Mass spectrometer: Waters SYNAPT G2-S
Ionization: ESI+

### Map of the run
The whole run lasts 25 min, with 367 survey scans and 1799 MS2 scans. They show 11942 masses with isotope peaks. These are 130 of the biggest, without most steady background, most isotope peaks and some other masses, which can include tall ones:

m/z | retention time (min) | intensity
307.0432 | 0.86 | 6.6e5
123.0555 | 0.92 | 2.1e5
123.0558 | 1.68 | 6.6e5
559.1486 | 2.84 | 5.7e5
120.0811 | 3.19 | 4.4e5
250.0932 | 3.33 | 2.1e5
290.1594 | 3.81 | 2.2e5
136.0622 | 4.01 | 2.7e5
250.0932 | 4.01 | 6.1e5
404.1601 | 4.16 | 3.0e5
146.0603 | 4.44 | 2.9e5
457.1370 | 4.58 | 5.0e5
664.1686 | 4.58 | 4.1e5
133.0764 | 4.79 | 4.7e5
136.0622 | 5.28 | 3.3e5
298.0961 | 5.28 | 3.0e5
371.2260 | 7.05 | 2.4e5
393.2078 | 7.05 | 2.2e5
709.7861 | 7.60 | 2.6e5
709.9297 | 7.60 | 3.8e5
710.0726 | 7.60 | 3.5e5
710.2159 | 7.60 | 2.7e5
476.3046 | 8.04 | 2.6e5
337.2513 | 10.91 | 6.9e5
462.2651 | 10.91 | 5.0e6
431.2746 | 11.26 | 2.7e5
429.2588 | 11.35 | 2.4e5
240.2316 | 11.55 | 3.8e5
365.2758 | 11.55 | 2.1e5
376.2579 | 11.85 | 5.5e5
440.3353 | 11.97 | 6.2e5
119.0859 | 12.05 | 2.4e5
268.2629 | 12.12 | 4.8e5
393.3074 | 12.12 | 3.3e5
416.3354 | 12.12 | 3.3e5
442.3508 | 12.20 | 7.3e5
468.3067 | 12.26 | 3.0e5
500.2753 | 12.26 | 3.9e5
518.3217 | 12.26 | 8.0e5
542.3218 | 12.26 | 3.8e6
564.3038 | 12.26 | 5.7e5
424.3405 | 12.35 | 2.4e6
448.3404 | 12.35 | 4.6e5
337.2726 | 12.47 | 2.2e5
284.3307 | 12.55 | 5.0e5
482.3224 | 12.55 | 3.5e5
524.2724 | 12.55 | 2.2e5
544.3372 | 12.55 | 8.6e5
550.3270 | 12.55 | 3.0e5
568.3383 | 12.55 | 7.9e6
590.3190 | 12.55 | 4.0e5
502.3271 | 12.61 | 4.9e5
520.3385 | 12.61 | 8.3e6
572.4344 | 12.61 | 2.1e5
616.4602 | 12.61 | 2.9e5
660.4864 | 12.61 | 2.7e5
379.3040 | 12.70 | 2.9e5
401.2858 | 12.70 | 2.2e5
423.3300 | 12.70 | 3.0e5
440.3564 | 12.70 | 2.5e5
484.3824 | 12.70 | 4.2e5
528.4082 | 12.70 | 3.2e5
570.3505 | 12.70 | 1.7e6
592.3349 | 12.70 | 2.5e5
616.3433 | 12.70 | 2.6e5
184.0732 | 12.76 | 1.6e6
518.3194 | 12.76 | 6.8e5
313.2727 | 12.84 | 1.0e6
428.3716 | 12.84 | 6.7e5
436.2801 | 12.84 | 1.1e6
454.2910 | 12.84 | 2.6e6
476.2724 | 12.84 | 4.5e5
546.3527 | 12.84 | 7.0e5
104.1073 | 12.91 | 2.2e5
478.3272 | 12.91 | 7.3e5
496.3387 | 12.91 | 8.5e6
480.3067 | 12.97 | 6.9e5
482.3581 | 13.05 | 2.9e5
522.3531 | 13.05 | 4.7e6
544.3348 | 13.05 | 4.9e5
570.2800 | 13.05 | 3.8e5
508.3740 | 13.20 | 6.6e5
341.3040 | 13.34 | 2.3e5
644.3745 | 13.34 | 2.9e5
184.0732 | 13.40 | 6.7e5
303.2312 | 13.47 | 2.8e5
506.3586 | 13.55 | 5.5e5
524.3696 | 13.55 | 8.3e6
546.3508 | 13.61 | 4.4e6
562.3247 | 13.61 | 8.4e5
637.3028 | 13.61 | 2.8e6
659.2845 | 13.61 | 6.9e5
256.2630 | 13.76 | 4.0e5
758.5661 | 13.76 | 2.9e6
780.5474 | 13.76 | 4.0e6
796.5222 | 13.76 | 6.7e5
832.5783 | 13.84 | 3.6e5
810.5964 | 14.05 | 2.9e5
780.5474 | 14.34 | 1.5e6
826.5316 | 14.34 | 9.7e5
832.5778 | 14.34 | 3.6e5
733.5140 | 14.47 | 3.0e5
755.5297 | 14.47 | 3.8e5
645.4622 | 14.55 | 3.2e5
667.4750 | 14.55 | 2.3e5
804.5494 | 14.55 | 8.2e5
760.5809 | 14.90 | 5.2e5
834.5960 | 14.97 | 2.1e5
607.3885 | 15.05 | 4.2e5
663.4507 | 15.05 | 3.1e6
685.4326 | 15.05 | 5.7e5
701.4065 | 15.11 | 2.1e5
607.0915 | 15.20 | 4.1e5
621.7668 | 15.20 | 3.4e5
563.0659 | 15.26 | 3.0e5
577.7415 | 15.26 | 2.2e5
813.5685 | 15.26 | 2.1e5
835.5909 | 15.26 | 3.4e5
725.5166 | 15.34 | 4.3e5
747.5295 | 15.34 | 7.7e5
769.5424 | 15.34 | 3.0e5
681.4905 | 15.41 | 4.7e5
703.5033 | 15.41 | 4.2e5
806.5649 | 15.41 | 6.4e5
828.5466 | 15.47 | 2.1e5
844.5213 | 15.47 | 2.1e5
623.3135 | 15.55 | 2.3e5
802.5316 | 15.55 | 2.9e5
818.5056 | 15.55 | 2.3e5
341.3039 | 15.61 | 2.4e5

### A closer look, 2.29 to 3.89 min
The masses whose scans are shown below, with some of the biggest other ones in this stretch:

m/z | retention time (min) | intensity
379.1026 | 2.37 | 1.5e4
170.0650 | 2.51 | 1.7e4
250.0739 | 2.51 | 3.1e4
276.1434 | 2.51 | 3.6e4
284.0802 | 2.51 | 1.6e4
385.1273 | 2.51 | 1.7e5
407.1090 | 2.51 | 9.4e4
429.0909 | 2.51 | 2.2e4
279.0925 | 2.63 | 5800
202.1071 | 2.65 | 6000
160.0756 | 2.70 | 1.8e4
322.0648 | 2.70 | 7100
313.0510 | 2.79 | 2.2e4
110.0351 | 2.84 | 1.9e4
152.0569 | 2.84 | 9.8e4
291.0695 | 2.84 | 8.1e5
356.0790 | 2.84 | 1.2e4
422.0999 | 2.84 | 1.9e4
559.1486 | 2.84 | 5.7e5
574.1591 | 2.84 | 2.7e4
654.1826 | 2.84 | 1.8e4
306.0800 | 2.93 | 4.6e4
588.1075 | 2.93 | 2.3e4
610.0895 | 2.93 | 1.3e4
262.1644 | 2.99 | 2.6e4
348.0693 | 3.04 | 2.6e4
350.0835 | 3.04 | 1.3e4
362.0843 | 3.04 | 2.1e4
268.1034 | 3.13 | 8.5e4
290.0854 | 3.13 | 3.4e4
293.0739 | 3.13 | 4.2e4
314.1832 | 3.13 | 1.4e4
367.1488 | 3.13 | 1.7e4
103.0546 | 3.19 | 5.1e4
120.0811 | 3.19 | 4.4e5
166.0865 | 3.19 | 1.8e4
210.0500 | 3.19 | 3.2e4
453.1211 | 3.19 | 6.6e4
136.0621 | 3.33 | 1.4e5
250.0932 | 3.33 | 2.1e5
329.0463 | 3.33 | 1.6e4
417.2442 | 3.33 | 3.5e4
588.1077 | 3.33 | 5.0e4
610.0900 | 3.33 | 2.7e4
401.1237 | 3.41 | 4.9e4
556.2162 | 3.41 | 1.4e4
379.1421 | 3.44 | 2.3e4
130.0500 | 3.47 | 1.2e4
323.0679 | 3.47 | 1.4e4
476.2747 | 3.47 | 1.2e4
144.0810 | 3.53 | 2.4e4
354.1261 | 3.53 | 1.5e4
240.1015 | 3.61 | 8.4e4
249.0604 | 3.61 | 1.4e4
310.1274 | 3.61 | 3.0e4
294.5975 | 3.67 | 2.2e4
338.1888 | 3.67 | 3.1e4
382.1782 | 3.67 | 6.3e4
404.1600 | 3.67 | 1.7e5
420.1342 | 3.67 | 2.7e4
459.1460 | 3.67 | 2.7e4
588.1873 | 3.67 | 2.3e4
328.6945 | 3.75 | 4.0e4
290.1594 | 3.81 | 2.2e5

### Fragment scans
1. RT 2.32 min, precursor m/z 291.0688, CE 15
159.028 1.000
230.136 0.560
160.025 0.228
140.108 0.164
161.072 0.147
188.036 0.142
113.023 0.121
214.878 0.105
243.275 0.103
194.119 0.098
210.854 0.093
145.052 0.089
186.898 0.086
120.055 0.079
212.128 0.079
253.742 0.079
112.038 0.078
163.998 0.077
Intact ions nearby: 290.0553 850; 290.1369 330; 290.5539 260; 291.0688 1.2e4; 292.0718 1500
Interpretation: [M+Na]+ of C10H12N4O5, probably Inosine, O=c1nc[nH]c2c1ncn2C1OC(CO)C(O)C1O. Likely class: Purine nucleosides. A better scan would help confirm this.
Structure candidates for C10H12N4O5 [M+Na]+, most likely first: Inosine, O=c1nc[nH]c2c1ncn2C1OC(CO)C(O)C1O, p=71% | not listed, p=29%
Fragment ions: 161.072 = C9H9N2O+ | 160.025 = C5H6NO5+ | 159.028 = C5H4N4NaO+ | 120.055 = C6H6N3+ | 113.023 = C5H5O3+ | 112.038 = C3H7NNaO2+

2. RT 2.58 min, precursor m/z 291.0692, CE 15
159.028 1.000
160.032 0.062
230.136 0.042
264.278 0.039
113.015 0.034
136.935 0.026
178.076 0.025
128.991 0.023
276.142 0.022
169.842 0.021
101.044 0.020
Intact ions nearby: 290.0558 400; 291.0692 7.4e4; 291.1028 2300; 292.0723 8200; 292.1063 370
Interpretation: Tentative composition C10H12N4NaO5+. A better scan would help confirm this.
Structure candidates for C10H12N4O5 [M+Na]+, most likely first: Inosine, O=c1nc[nH]c2c1ncn2C1OC(CO)C(O)C1O, p=28% | O=c1ncn(C2OC(CO)C(O)C2O)c2nc[nH]c12, p=3% | not listed, p=69%
Fragment ions: 159.028 = C5H4N4NaO+

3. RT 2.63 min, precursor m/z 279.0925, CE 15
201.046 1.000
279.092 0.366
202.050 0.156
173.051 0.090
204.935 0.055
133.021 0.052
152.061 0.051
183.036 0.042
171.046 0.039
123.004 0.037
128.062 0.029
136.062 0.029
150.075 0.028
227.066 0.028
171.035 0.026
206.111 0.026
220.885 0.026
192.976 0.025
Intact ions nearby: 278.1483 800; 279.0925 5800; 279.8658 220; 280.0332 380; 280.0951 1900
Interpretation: [M+H]+ of C18H15OP, probably Triphenylphosphine oxide, O=P(c1ccccc1)(c1ccccc1)c1ccccc1. Likely class: Benzene and substituted derivatives. A better scan would help confirm this.
Structure candidates for C18H15OP [M+H]+, most likely first: Triphenylphosphine oxide, O=P(c1ccccc1)(c1ccccc1)c1ccccc1, p=75% | not listed, p=25%
Fragment ions: 279.092 = precursor | 201.046 = C12H10OP+ loss of C6H6

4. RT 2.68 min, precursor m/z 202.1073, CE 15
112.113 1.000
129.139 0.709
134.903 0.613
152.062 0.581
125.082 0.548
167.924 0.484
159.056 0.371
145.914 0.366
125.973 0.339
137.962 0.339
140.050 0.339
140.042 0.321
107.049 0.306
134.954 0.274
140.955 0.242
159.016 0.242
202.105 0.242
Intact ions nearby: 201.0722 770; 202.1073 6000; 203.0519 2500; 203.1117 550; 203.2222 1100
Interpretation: Fragments with one fitting formula: 112.113 C7H14N+. No formula scored well. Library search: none.

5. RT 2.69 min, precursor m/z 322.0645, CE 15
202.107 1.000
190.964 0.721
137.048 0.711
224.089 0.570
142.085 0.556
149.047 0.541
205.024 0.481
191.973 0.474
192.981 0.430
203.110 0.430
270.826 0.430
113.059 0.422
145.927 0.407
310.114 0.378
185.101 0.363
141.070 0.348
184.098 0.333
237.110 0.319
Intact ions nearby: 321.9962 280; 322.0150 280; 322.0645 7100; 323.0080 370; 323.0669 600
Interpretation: Tentative composition C9H18NNaO8P+. Much of the strong signal is not assigned to this ion.

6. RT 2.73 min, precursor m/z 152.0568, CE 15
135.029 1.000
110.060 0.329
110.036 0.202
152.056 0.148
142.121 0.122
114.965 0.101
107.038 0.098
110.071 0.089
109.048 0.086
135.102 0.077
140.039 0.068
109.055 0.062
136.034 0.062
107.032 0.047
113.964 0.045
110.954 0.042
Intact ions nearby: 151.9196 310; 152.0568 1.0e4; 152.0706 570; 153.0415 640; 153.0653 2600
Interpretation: Composition C5H6N5O+; not identified further. A better scan would help confirm this.

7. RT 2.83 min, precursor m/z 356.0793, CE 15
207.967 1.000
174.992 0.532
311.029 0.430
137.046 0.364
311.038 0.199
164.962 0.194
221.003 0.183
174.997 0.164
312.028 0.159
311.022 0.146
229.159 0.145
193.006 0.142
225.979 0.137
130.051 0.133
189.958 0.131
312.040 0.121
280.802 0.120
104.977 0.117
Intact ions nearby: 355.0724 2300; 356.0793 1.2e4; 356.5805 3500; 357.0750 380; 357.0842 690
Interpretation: Mass differences fit C2H7N to 311.022. Fragments with one fitting formula: 130.051 C5H8NO3+. No formula scored well. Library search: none.

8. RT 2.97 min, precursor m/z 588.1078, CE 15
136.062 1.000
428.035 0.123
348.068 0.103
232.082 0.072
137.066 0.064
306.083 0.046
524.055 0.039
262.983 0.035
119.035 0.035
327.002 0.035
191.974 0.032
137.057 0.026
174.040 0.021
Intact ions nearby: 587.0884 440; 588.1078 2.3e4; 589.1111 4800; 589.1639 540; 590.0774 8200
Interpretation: [M+H]+ of C17H27N5O14P2; a weak lead is CCOC1OC(COP(=O)(O)OP(=O)(O)OCC2OC(n3cnc4c(N)ncnc43)C(O)C2O)C(O)C1O or something close to it. Likely class: Purine nucleotides.

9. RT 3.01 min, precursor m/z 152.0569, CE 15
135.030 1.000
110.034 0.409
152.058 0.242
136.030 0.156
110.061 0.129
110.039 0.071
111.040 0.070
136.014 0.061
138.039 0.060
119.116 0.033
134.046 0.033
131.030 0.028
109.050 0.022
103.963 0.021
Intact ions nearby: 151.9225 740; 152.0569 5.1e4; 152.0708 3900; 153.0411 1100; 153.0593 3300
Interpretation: Composition C5H6N5O+; not identified further. A better scan would help confirm this.
Fragment ions: 152.058 = precursor | 135.030 = C5H3N4O+ loss of NH3 | 110.034 = C4H4N3O+ loss of CH2N2

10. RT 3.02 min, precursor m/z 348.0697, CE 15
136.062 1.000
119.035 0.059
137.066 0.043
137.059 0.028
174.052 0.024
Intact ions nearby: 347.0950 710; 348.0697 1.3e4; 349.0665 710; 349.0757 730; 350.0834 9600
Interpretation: [M+H]+ of C10H14N5O7P; probably adenosine 5'-monophosphate, Nc1ncnc2c1ncn2C1OC(COP(=O)(O)O)C(O)C1O or a near isomer.
Structure candidates for C10H14N5O7P [M+H]+, most likely first: adenosine 5'-monophosphate, Nc1ncnc2c1ncn2C1OC(COP(=O)(O)O)C(O)C1O, p=28% | 3'-AMP, Nc1ncnc2c1ncn2C1OC(CO)C(OP(=O)(O)O)C1O, p=5% | 2'-Adenylic acid, Nc1ncnc2c1ncn2C1OC(CO)C(O)C1OP(=O)(O)O, p=4% | not listed, p=63%

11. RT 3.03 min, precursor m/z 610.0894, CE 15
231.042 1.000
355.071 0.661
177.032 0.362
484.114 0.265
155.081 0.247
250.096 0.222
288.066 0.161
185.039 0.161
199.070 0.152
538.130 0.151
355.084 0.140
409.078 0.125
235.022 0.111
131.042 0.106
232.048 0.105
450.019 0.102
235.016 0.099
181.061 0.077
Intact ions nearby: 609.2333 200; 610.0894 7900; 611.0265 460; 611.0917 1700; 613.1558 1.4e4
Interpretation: Comes out with scan 8, and the two masses fit one molecule, C17H27N5O14P2, as [M+H]+ there and [M+Na]+ here. [M+Na]+ of C17H27N5O14P2; a weak lead is CCOC1OC(COP(=O)(O)OP(=O)(O)OCC2OC(n3cnc4c(N)ncnc43)C(O)C2O)C(O)C1O or something close to it. Likely class: Purine nucleotides. A better scan would help confirm this.
Fragment ions: 199.070 = C6H12N2NaO4+ | 155.081 = C7H11N2O2+ | 131.042 = C2H8N2NaO3+

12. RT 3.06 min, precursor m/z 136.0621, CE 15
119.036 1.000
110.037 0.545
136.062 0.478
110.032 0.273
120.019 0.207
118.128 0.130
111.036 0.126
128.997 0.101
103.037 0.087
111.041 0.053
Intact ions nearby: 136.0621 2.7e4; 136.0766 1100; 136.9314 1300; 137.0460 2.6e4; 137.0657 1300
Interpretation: Composition C5H6N5+; not identified further. A better scan would help confirm this.

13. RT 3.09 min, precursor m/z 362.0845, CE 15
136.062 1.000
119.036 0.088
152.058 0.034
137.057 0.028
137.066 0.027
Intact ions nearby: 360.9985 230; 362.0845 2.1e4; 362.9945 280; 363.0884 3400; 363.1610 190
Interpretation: C11H17N5O7P+; most likely C11H16N5O7P as [M+H]+. No structure assigned.
Structure candidates for C11H16N5O7P [M+H]+, most likely first: COP(=O)(O)OCC1OC(n2cnc3c(N)ncnc32)C(O)C1O, p=7% | 2'-O-methyladenosine 5'-monophosphate, COC1C(O)C(COP(=O)(O)O)OC1n1cnc2c(N)ncnc21, p=6% | Nc1ncnc2c1ncn2C1OC(C(O)CP(=O)(O)O)C(O)C1O, p=3% | not listed, p=84%
Fragment ions: 136.062 = C5H6N5+ | 119.036 = C5H3N4+

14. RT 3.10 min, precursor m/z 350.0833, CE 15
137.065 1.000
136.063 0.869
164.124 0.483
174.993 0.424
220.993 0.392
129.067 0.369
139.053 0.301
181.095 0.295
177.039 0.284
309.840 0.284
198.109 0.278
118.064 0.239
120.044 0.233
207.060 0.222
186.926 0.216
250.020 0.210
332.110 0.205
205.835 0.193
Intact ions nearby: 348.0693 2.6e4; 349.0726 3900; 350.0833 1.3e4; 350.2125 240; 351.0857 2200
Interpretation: No formula scored well. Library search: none.

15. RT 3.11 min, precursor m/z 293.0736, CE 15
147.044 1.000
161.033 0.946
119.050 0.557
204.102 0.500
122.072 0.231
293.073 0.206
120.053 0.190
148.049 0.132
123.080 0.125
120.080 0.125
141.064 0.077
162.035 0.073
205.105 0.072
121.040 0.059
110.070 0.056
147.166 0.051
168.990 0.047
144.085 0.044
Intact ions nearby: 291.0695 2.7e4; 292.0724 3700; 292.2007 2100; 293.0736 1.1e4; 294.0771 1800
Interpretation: Mass differences fit C5H8O4 to 161.033. Formula candidates: C13H13N2O6+ 0.09. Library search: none.

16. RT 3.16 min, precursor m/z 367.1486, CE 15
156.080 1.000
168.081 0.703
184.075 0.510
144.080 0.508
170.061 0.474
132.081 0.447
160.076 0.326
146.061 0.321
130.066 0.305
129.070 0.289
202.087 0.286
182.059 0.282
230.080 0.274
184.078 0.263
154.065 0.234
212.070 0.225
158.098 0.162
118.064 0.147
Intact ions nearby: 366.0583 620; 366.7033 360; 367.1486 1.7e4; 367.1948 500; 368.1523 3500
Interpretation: Fragments with one fitting formula: 132.081 C9H10N+, 130.066 C9H8N+, 129.070 C10H9+. Often a marker: 130.066 (indole methylene); isomers are possible. No formula scored well. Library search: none.

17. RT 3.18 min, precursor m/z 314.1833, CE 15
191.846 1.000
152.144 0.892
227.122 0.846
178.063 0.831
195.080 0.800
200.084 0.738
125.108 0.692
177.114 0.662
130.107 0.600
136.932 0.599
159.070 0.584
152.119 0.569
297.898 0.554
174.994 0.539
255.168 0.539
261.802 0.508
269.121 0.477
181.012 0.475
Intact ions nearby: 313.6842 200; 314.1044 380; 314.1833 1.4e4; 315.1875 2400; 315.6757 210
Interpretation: Tentative composition C16H25N3NaO2+. This ion alone may not settle the call. Much of the strong signal is not assigned to this ion.

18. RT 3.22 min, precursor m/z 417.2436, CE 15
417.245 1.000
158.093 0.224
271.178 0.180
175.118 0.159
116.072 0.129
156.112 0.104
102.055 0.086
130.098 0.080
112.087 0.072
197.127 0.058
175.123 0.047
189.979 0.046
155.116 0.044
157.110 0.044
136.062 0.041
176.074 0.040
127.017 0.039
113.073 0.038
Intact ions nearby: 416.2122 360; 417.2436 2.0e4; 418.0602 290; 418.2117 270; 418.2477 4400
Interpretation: Tentative composition C17H33N6O6+.
Structure candidates for C17H32N6O6 [M+H]+, most likely first: glutamylisoleucylarginine, CCC(C)C(NC(=O)C(N)CCC(=O)O)C(=O)NC(CCCN=C(N)N)C(=O)O, p=23% | CC(C)CC(NC(=O)CCC(N)C(=O)O)C(=O)NC(CCCN=C(N)N)C(=O)O, p=10% | not listed, p=67%
Fragment ions: 417.245 = precursor | 271.178 = C12H23N4O3+ | 197.127 = C8H15N5O+• | 175.123 = C11H15N2+ | 158.093 = C6H12N3O2+ | 130.098 = C5H12N3O+ | 116.072 = C5H10NO2+ | 112.087 = C5H10N3+ | 102.055 = C4H8NO2+

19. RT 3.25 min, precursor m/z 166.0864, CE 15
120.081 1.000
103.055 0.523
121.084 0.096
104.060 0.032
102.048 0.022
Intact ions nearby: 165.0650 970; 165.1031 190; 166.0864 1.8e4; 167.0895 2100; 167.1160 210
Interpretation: [M+H]+ of C9H11NO2; probably Phenylalanine, NC(Cc1ccccc1)C(=O)O or a near isomer. Likely class: Carboxylic acids and derivatives.
Structure candidates for C9H11NO2 [M+H]+, most likely first: Phenylalanine, NC(Cc1ccccc1)C(=O)O, p=46% | not listed, p=54%
Fragment ions: 120.081 = C8H10N+ loss of CH2O2 | 103.055 = C8H7+ loss of CH5NO2

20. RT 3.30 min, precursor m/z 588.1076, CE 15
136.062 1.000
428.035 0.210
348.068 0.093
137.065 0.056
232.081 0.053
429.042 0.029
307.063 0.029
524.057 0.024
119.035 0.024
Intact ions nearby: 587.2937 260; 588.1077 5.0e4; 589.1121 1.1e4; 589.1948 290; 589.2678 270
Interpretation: [M+H]+ of C17H27N5O14P2; a weak lead is CCOC1OC(COP(=O)(O)OP(=O)(O)OCC2OC(n3cnc4c(N)ncnc43)C(O)C2O)C(O)C1O or something close to it. Likely class: Purine nucleotides.
Fragment ions: 136.062 = C5H6N5+

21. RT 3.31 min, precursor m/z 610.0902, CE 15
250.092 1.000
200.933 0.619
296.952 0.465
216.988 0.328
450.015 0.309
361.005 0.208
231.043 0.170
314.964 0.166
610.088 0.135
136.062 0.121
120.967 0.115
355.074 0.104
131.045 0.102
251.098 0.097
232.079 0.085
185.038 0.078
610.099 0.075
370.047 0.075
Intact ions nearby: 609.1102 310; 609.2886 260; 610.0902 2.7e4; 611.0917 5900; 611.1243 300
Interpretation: Appears at about the same time as scan 20, and the two masses fit one molecule, C17H27N5O14P2, as [M+H]+ there and [M+Na]+ here. [M+Na]+ of C17H27N5O14P2; a weak lead is CCOC1OC(COP(=O)(O)OP(=O)(O)OCC2OC(n3cnc4c(N)ncnc43)C(O)C2O)C(O)C1O or something close to it. Likely class: Purine nucleotides.
Fragment ions: 610.099 = precursor | 610.088 = precursor | 136.062 = C5H6N5+

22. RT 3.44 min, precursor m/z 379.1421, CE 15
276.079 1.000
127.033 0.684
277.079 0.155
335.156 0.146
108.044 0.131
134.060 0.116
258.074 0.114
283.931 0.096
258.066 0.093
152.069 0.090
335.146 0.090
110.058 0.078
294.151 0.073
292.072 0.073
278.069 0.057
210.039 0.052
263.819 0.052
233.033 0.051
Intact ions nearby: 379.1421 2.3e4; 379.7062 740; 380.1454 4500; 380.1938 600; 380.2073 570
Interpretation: Mass differences fit CO2 to 335.156. Formula candidates: C17H23N4O4S+ 0.42. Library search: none.

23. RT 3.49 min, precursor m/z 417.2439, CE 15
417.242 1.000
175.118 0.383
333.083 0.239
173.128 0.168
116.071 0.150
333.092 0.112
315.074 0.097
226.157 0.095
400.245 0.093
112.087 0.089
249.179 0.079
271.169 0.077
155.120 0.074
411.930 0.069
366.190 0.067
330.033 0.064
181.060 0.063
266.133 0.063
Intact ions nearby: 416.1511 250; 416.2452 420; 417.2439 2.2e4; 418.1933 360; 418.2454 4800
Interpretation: Fragments with one fitting formula: 116.071 C5H10NO2+. No formula scored well. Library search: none.

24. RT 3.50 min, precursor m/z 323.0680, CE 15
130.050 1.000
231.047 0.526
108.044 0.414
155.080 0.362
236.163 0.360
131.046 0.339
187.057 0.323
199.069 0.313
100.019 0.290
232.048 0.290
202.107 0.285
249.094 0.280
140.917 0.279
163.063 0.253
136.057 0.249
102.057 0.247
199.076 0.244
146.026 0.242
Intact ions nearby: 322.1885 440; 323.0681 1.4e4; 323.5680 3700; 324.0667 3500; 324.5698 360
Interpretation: Fragments with one fitting formula: 130.050 C5H8NO3+. No formula scored well. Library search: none.

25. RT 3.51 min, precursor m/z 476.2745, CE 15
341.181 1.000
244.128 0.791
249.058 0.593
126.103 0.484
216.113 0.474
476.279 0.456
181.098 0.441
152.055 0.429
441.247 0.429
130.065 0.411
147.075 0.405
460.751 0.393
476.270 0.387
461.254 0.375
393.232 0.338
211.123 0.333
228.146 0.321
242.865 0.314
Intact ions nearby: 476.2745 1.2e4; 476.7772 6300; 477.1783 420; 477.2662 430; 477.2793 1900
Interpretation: Likely multiply charged ion. This ion alone may not settle the call.

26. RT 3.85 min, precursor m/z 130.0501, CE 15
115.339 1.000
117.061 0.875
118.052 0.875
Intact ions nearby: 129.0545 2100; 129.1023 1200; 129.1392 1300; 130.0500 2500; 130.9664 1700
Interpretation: Tentative composition C5H8NO3+. Possibly formed in the source. Much of the strong signal is not assigned to this ion.

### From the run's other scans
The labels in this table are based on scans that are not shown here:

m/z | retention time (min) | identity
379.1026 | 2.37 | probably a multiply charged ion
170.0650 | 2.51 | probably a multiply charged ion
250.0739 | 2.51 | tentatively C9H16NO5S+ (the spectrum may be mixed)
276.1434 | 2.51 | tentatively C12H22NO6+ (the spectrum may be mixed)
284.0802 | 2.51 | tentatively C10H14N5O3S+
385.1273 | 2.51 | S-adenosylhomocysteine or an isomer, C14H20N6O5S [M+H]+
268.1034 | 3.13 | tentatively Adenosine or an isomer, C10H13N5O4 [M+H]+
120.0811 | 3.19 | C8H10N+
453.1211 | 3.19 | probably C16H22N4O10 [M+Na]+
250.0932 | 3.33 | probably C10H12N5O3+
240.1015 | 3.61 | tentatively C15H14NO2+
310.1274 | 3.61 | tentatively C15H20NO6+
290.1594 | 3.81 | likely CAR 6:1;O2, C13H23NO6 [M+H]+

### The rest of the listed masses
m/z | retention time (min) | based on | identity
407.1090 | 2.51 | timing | probably [M+Na]+ of the molecule that gives 385.1273 (S-adenosylhomocysteine or an isomer)
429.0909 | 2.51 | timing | probably [M+2Na-H]+ of the molecule that gives 385.1273 (S-adenosylhomocysteine or an isomer)
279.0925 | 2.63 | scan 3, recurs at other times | likely Triphenylphosphine oxide, C18H15OP [M+H]+, usually a lab contaminant (perhaps background, or a peak's tail)
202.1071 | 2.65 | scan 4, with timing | probably an in-source fragment of the molecule that gives 322.0648 (tentatively C9H18NNaO8P+)
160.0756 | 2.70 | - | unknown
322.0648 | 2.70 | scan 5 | tentatively C9H18NNaO8P+ (the spectrum may be mixed)
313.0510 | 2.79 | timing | probably [M+2Na-H]+ of the molecule that gives 291.0695 (likely Inosine)
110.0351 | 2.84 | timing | probably an in-source fragment of the molecule that gives 152.0569 (C5H6N5O+)
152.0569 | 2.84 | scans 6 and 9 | probably C5H6N5O+
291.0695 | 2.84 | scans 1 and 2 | likely Inosine, C10H12N4O5 [M+Na]+
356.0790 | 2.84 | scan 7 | unknown
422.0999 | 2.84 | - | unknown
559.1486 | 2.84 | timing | probably [2M+Na]+ of the molecule that gives 291.0695 (likely Inosine)
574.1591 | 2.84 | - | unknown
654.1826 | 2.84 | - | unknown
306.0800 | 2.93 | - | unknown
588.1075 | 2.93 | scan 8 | tentatively CCOC1OC(COP(=O)(O)OP(=O)(O)OCC2OC(n3cnc4c(N)ncnc43)C(O)C2O)C(O)C1O or an isomer, C17H27N5O14P2 [M+H]+
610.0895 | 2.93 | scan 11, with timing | probably [M+Na]+ of the molecule that gives 588.1075 (C17H27N5O14P2)
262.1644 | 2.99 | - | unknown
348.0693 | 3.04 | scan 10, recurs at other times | likely adenosine 5'-monophosphate or an isomer, C10H14N5O7P [M+H]+ (perhaps background, or a peak's tail)
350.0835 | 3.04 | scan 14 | unknown
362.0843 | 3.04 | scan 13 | probably C11H16N5O7P [M+H]+
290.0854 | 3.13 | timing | probably [M+Na]+ of the molecule that gives 268.1034 (tentatively Adenosine or an isomer)
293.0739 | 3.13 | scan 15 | unknown
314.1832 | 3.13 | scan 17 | tentatively C16H25N3NaO2+ (the spectrum may be mixed)
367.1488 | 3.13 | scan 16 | unknown
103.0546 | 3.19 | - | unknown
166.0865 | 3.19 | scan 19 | likely Phenylalanine or an isomer, C9H11NO2 [M+H]+
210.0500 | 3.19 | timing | probably [M+2Na-H]+ of the molecule that gives 166.0865 (likely Phenylalanine or an isomer)
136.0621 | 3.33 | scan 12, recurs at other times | probably C5H6N5+ (perhaps background, or a peak's tail)
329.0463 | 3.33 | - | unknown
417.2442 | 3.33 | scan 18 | tentatively C17H33N6O6+
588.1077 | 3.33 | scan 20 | tentatively CCOC1OC(COP(=O)(O)OP(=O)(O)OCC2OC(n3cnc4c(N)ncnc43)C(O)C2O)C(O)C1O or an isomer, C17H27N5O14P2 [M+H]+
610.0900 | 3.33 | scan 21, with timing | probably [M+Na]+ of the molecule that gives 588.1077 (C17H27N5O14P2)
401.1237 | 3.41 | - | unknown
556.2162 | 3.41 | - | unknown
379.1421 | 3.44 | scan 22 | unknown
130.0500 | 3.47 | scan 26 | tentatively C5H8NO3+ (the spectrum may be mixed)
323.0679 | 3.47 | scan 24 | unknown
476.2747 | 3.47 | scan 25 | probably a multiply charged ion
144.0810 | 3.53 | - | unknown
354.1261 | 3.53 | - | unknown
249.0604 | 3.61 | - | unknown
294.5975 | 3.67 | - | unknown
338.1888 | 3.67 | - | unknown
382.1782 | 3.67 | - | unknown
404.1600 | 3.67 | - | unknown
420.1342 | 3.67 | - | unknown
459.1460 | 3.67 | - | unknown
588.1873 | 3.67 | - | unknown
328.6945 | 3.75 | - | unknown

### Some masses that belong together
- At 2.51 min, 3 masses probably come from one molecule, S-adenosylhomocysteine or an isomer (C14H20N6O5S): 385.1273 [M+H]+, 407.1090 [M+Na]+ and 429.0909 [M+2Na-H]+.
- At 2.84 min, 3 masses probably come from one molecule, likely Inosine (C10H12N4O5): 291.0695 [M+Na]+, 313.0510 [M+2Na-H]+ and 559.1486 [2M+Na]+.
- At 2.93 min, 2 masses probably come from one molecule, tentatively CCOC1OC(COP(=O)(O)OP(=O)(O)OCC2OC(n3cnc4c(N)ncnc43)C(O)C2O)C(O)C1O or an isomer (C17H27N5O14P2): 588.1075 [M+H]+ and 610.0895 [M+Na]+.
- At 3.13 min, 2 masses probably come from one molecule, tentatively Adenosine or an isomer (C10H13N5O4): 268.1034 [M+H]+ and 290.0854 [M+Na]+.
- At 3.19 min, 2 masses probably come from one molecule, likely Phenylalanine or an isomer (C9H11NO2): 166.0865 [M+H]+ and 210.0500 [M+2Na-H]+.
- At 3.33 min, 2 masses probably come from one molecule, tentatively CCOC1OC(COP(=O)(O)OP(=O)(O)OCC2OC(n3cnc4c(N)ncnc43)C(O)C2O)C(O)C1O or an isomer (C17H27N5O14P2): 588.1077 [M+H]+ and 610.0900 [M+Na]+.